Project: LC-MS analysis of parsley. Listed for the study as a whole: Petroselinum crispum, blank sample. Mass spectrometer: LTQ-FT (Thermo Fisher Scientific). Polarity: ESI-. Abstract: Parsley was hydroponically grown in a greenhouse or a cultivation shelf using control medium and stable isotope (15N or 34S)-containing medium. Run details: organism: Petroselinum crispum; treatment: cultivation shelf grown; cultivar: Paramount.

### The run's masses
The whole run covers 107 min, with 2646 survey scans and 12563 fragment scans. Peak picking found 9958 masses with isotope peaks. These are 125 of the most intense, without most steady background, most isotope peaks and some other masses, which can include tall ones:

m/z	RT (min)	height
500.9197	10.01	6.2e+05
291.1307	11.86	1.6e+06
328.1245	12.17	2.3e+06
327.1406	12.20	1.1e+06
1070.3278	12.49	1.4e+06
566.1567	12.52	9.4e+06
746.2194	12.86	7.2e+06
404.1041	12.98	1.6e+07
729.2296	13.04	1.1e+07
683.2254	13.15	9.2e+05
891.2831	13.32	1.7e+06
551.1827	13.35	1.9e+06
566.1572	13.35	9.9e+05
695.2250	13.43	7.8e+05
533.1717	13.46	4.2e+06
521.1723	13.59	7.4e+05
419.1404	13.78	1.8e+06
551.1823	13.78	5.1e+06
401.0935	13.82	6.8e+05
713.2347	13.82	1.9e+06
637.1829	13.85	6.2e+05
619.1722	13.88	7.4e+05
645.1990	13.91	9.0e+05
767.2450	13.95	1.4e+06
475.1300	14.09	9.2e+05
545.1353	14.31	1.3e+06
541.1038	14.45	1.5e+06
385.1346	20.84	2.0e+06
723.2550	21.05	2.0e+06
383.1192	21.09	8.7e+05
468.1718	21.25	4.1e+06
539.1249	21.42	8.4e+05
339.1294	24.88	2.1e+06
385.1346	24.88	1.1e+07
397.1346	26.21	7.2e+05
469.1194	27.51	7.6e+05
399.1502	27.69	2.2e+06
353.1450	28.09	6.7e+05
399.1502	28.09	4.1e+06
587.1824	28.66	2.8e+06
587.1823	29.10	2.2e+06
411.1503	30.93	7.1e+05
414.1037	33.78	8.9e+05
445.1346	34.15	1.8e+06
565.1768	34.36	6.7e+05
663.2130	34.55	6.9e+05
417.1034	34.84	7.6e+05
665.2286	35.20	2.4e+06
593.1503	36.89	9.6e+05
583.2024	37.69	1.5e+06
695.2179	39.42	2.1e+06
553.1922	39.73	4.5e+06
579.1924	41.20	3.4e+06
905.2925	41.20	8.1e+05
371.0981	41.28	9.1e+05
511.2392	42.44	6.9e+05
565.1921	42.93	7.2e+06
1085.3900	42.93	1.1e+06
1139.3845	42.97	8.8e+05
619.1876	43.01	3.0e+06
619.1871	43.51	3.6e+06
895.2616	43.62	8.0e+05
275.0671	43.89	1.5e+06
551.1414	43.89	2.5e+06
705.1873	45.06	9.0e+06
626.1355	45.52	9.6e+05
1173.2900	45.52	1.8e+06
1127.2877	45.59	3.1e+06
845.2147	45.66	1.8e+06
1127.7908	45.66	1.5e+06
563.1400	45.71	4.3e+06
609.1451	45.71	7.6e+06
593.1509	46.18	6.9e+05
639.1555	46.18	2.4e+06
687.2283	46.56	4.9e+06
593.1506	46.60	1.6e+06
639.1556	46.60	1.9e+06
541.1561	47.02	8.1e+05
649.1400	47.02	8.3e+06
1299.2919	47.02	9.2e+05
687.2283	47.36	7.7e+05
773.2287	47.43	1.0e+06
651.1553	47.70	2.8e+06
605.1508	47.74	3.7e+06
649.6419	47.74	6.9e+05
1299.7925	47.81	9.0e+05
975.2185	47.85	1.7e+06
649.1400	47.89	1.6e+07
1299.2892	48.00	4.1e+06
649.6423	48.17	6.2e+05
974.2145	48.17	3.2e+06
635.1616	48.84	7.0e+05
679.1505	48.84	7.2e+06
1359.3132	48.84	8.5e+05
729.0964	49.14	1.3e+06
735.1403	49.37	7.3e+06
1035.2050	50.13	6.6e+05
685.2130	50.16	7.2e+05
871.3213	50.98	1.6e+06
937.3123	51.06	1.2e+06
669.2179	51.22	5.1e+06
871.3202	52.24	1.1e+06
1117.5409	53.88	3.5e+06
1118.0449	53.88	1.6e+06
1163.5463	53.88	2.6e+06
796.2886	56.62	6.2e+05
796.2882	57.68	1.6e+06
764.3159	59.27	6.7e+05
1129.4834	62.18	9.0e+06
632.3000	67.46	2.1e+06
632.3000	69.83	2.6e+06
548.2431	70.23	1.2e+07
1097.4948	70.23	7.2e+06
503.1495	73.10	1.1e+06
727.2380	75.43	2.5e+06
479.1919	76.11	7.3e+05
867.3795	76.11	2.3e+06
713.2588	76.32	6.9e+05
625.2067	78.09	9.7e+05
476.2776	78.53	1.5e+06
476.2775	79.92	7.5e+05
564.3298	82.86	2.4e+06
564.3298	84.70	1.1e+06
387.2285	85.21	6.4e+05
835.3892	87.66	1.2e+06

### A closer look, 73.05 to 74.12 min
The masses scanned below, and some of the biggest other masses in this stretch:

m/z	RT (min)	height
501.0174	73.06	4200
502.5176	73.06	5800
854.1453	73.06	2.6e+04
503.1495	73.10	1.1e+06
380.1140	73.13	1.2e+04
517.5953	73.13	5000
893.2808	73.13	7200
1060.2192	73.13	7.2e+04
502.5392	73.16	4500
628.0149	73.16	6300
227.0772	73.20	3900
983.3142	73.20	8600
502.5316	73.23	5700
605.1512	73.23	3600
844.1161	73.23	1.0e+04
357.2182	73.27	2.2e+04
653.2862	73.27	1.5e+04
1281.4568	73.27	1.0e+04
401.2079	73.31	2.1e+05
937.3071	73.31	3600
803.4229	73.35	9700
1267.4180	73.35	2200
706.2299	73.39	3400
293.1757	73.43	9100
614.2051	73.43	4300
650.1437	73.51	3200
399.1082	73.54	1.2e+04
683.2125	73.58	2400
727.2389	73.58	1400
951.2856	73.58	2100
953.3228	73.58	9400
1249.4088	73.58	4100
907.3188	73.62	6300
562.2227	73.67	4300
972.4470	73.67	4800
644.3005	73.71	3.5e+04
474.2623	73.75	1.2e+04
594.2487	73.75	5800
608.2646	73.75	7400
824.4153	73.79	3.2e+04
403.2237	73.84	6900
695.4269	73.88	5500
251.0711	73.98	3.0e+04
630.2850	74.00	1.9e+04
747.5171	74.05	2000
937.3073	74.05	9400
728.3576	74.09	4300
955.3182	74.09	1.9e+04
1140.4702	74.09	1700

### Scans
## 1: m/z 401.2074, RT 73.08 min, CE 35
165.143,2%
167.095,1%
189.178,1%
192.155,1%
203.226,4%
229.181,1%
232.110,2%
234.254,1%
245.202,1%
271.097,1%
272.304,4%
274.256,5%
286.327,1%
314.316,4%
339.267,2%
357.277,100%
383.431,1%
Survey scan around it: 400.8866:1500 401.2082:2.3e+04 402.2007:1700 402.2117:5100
Composition C22H29N2O5-; not identified further. This scan alone may not settle the call. Much of the strong signal is not assigned to this ion.

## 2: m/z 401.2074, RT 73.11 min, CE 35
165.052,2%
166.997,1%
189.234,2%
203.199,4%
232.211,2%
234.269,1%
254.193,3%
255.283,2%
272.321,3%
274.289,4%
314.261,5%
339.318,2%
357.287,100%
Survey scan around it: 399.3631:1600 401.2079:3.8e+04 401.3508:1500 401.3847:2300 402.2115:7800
Composition C22H29N2O5-; not identified further. This scan alone may not settle the call. Much of the strong signal is not assigned to this ion.

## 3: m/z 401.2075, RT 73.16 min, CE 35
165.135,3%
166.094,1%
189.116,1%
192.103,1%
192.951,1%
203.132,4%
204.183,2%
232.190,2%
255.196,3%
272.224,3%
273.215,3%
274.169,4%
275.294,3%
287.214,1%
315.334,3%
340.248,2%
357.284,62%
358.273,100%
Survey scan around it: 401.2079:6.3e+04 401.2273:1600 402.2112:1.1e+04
Composition C22H29N2O5-; not identified further. This scan alone may not settle the call. Much of the strong signal is not assigned to this ion.

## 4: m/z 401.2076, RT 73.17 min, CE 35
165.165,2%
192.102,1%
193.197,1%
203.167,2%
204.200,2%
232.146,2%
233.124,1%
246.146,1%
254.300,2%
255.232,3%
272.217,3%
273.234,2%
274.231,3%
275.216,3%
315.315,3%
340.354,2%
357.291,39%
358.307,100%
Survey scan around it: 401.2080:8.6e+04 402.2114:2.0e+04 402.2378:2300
Composition C22H29N2O5-; not identified further. This scan alone may not settle the call. Much of the strong signal is not assigned to this ion.

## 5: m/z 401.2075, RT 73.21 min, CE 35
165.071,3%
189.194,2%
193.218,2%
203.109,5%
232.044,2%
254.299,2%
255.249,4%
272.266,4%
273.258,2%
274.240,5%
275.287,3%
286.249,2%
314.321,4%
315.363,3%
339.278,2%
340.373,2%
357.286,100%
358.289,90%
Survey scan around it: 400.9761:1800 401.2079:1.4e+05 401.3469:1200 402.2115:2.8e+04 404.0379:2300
Composition C22H29N2O5-; not identified further. This scan alone may not settle the call. Much of the strong signal is not assigned to this ion.

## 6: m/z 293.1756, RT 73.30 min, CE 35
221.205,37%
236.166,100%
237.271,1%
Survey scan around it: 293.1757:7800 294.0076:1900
Tentative composition C17H25O4-. Much of the strong signal is not assigned to this ion.

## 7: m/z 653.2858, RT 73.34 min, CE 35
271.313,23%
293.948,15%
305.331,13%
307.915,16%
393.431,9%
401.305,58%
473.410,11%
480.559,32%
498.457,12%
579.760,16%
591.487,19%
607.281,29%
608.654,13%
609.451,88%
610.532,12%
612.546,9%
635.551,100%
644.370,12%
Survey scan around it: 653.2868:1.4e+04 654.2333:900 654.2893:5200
Tentative composition C38H41N2O8-. Much of the strong signal is not assigned to this ion.

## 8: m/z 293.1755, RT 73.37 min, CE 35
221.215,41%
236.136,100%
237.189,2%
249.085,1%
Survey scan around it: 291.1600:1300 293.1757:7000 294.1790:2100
Tentative composition C17H25O4-. This scan alone may not settle the call. Much of the strong signal is not assigned to this ion.

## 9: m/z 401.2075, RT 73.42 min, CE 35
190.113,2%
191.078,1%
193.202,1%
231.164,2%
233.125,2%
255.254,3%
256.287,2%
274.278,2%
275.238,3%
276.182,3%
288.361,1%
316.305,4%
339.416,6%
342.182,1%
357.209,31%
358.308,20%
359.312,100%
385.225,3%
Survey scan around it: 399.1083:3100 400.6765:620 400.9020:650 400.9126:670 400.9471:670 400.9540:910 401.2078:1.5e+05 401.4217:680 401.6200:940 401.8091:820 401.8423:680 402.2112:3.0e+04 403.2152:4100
Composition C22H29N2O5-; not identified further. This scan alone may not settle the call. Much of the strong signal is not assigned to this ion.

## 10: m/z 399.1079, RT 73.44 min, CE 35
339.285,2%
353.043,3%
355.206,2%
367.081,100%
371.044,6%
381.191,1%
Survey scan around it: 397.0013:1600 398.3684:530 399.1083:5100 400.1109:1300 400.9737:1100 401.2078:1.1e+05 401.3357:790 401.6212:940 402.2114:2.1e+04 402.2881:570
Tentative composition C21H19O8-.
Assigned peaks:
  367.081 = C20H15O7- loss of CH4O

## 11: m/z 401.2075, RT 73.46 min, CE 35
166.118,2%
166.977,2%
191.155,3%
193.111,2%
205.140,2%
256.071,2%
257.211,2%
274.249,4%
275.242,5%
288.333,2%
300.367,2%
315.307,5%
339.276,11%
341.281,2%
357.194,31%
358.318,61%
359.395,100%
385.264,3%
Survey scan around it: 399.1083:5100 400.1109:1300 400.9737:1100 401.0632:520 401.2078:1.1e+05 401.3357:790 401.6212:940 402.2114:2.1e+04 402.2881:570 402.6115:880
Composition C22H29N2O5-; not identified further. This scan alone may not settle the call. Much of the strong signal is not assigned to this ion.

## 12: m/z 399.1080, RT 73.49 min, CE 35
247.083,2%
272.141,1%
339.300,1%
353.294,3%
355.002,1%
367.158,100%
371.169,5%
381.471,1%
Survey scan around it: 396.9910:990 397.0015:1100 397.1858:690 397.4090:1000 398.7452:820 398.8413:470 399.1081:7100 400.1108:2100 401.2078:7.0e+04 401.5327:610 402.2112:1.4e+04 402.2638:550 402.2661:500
Tentative composition C21H19O8-. Much of the strong signal is not assigned to this ion.

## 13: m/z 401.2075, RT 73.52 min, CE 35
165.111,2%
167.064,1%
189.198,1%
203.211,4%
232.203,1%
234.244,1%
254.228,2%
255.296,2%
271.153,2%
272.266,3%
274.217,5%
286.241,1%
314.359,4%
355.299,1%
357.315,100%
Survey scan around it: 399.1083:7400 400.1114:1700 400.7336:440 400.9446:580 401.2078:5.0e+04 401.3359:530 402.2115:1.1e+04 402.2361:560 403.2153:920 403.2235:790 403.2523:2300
Composition C22H29N2O5-; not identified further. This scan alone may not settle the call. Much of the strong signal is not assigned to this ion.

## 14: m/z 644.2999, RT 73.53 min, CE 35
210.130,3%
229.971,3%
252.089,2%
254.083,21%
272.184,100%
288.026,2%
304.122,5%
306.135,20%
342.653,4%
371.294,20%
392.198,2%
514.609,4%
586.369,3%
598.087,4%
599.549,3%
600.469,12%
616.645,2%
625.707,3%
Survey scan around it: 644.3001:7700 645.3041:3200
Not annotated.

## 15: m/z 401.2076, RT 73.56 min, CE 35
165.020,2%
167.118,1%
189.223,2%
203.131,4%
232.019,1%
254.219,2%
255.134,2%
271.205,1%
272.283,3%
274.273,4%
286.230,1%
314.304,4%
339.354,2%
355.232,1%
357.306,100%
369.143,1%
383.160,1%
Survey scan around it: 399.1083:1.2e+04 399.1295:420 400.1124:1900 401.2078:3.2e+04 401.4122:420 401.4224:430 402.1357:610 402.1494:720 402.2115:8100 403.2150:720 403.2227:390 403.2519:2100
Composition C22H29N2O5-; not identified further. This scan alone may not settle the call. Much of the strong signal is not assigned to this ion.

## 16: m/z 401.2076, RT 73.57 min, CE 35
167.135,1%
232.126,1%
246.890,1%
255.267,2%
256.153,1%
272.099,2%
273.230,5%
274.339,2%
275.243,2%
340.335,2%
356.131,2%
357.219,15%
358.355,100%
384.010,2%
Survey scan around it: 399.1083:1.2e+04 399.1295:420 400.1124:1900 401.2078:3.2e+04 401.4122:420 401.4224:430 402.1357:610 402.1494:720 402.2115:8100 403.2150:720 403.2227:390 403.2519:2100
Composition C22H29N2O5-; not identified further. This scan alone may not settle the call. Much of the strong signal is not assigned to this ion.

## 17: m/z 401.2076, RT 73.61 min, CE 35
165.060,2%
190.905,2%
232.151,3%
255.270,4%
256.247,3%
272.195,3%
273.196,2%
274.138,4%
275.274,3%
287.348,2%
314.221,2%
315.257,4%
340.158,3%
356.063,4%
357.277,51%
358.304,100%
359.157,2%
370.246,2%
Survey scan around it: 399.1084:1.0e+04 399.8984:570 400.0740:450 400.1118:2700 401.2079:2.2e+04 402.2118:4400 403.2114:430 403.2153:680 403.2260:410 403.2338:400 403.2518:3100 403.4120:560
Composition C22H29N2O5-; not identified further. This scan alone may not settle the call. Much of the strong signal is not assigned to this ion.

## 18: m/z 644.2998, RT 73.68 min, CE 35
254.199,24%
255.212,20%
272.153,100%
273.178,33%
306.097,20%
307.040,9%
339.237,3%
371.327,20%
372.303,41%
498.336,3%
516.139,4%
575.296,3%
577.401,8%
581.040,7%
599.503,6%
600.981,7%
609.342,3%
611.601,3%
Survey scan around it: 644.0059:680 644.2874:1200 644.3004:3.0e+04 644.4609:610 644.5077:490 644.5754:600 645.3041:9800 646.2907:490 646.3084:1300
Ranked ion formulas (unconfirmed): C33H46N3O8S- 0.09.

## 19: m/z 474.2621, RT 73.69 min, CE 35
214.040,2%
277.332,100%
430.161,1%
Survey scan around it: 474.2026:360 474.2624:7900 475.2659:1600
Composition C23H41NO7P-; not identified further. This scan alone may not settle the call. Much of the strong signal is not assigned to this ion.

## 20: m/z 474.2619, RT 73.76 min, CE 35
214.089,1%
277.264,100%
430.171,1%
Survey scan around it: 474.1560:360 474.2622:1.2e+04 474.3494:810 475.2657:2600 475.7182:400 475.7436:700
Composition C23H41NO7P-; not identified further. This scan alone may not settle the call.

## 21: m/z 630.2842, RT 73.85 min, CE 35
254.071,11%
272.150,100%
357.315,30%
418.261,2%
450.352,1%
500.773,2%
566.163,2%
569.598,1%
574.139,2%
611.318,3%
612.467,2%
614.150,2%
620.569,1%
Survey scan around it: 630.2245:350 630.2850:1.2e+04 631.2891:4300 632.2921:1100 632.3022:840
Ranked ion formulas (unconfirmed): C33H45NO9P- 0.66. If right, neutral C33H46NO9P, [M-H]-. If C33H45NO9P-: assigned product ions: 357.315 C25H41O-, 272.150 C13H22NO5-.

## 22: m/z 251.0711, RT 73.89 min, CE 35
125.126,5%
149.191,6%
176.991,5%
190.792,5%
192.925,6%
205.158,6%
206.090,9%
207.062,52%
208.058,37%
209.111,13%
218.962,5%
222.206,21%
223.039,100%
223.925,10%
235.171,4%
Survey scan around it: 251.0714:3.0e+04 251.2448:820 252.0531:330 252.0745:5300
Tentative composition C16H11O3-.

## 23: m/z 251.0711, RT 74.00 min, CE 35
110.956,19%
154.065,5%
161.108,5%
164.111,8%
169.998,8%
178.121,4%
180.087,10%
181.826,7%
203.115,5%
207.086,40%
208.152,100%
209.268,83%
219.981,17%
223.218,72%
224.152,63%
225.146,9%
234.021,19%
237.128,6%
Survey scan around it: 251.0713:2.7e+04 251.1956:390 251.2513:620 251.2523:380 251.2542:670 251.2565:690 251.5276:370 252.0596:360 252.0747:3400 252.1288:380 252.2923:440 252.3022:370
Tentative composition C16H11O3-. This scan alone may not settle the call. Much of the strong signal is not assigned to this ion.

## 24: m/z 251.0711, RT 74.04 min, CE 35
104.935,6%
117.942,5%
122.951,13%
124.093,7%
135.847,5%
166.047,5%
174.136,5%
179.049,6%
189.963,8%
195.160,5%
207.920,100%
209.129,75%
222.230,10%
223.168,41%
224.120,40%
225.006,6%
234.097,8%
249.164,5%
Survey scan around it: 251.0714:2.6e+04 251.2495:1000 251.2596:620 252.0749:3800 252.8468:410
Tentative composition C16H11O3-. This scan alone may not settle the call. Much of the strong signal is not assigned to this ion.

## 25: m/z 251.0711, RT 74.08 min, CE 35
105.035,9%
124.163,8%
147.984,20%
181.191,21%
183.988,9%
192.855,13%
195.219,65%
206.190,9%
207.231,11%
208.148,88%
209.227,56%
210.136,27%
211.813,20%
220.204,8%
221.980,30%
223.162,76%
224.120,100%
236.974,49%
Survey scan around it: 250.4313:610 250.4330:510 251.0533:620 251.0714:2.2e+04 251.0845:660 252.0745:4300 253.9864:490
Tentative composition C16H11O3-. This scan alone may not settle the call. Much of the strong signal is not assigned to this ion.

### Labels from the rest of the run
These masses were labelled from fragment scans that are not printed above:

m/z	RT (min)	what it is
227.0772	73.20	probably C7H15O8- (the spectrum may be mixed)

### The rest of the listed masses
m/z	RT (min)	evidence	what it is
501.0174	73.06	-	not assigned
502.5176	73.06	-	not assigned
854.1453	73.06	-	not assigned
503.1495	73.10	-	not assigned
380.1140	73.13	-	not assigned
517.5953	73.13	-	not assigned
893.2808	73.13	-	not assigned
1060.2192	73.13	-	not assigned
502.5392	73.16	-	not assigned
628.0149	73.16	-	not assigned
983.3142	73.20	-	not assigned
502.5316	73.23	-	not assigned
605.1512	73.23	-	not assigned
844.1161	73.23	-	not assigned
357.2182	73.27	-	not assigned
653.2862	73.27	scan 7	tentatively C38H41N2O8- (the spectrum may be mixed)
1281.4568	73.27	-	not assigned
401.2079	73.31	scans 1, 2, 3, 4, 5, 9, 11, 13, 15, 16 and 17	probably C22H29N2O5- (the spectrum may be mixed)
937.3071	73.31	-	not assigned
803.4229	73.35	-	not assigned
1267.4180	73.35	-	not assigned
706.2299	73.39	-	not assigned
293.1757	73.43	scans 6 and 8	tentatively C17H25O4- (the spectrum may be mixed)
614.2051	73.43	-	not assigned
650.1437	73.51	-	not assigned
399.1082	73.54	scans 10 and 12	tentatively C21H19O8-
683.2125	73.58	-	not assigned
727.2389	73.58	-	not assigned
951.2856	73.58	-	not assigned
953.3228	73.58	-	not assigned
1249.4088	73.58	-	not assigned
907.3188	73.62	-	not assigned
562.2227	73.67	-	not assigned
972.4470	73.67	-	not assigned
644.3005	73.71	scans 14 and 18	not assigned
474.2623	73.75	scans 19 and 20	probably C23H41NO7P- (the spectrum may be mixed)
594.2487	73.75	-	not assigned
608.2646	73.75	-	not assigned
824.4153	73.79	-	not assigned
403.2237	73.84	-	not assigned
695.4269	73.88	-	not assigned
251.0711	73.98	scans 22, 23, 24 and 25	tentatively C16H11O3-
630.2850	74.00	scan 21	not assigned
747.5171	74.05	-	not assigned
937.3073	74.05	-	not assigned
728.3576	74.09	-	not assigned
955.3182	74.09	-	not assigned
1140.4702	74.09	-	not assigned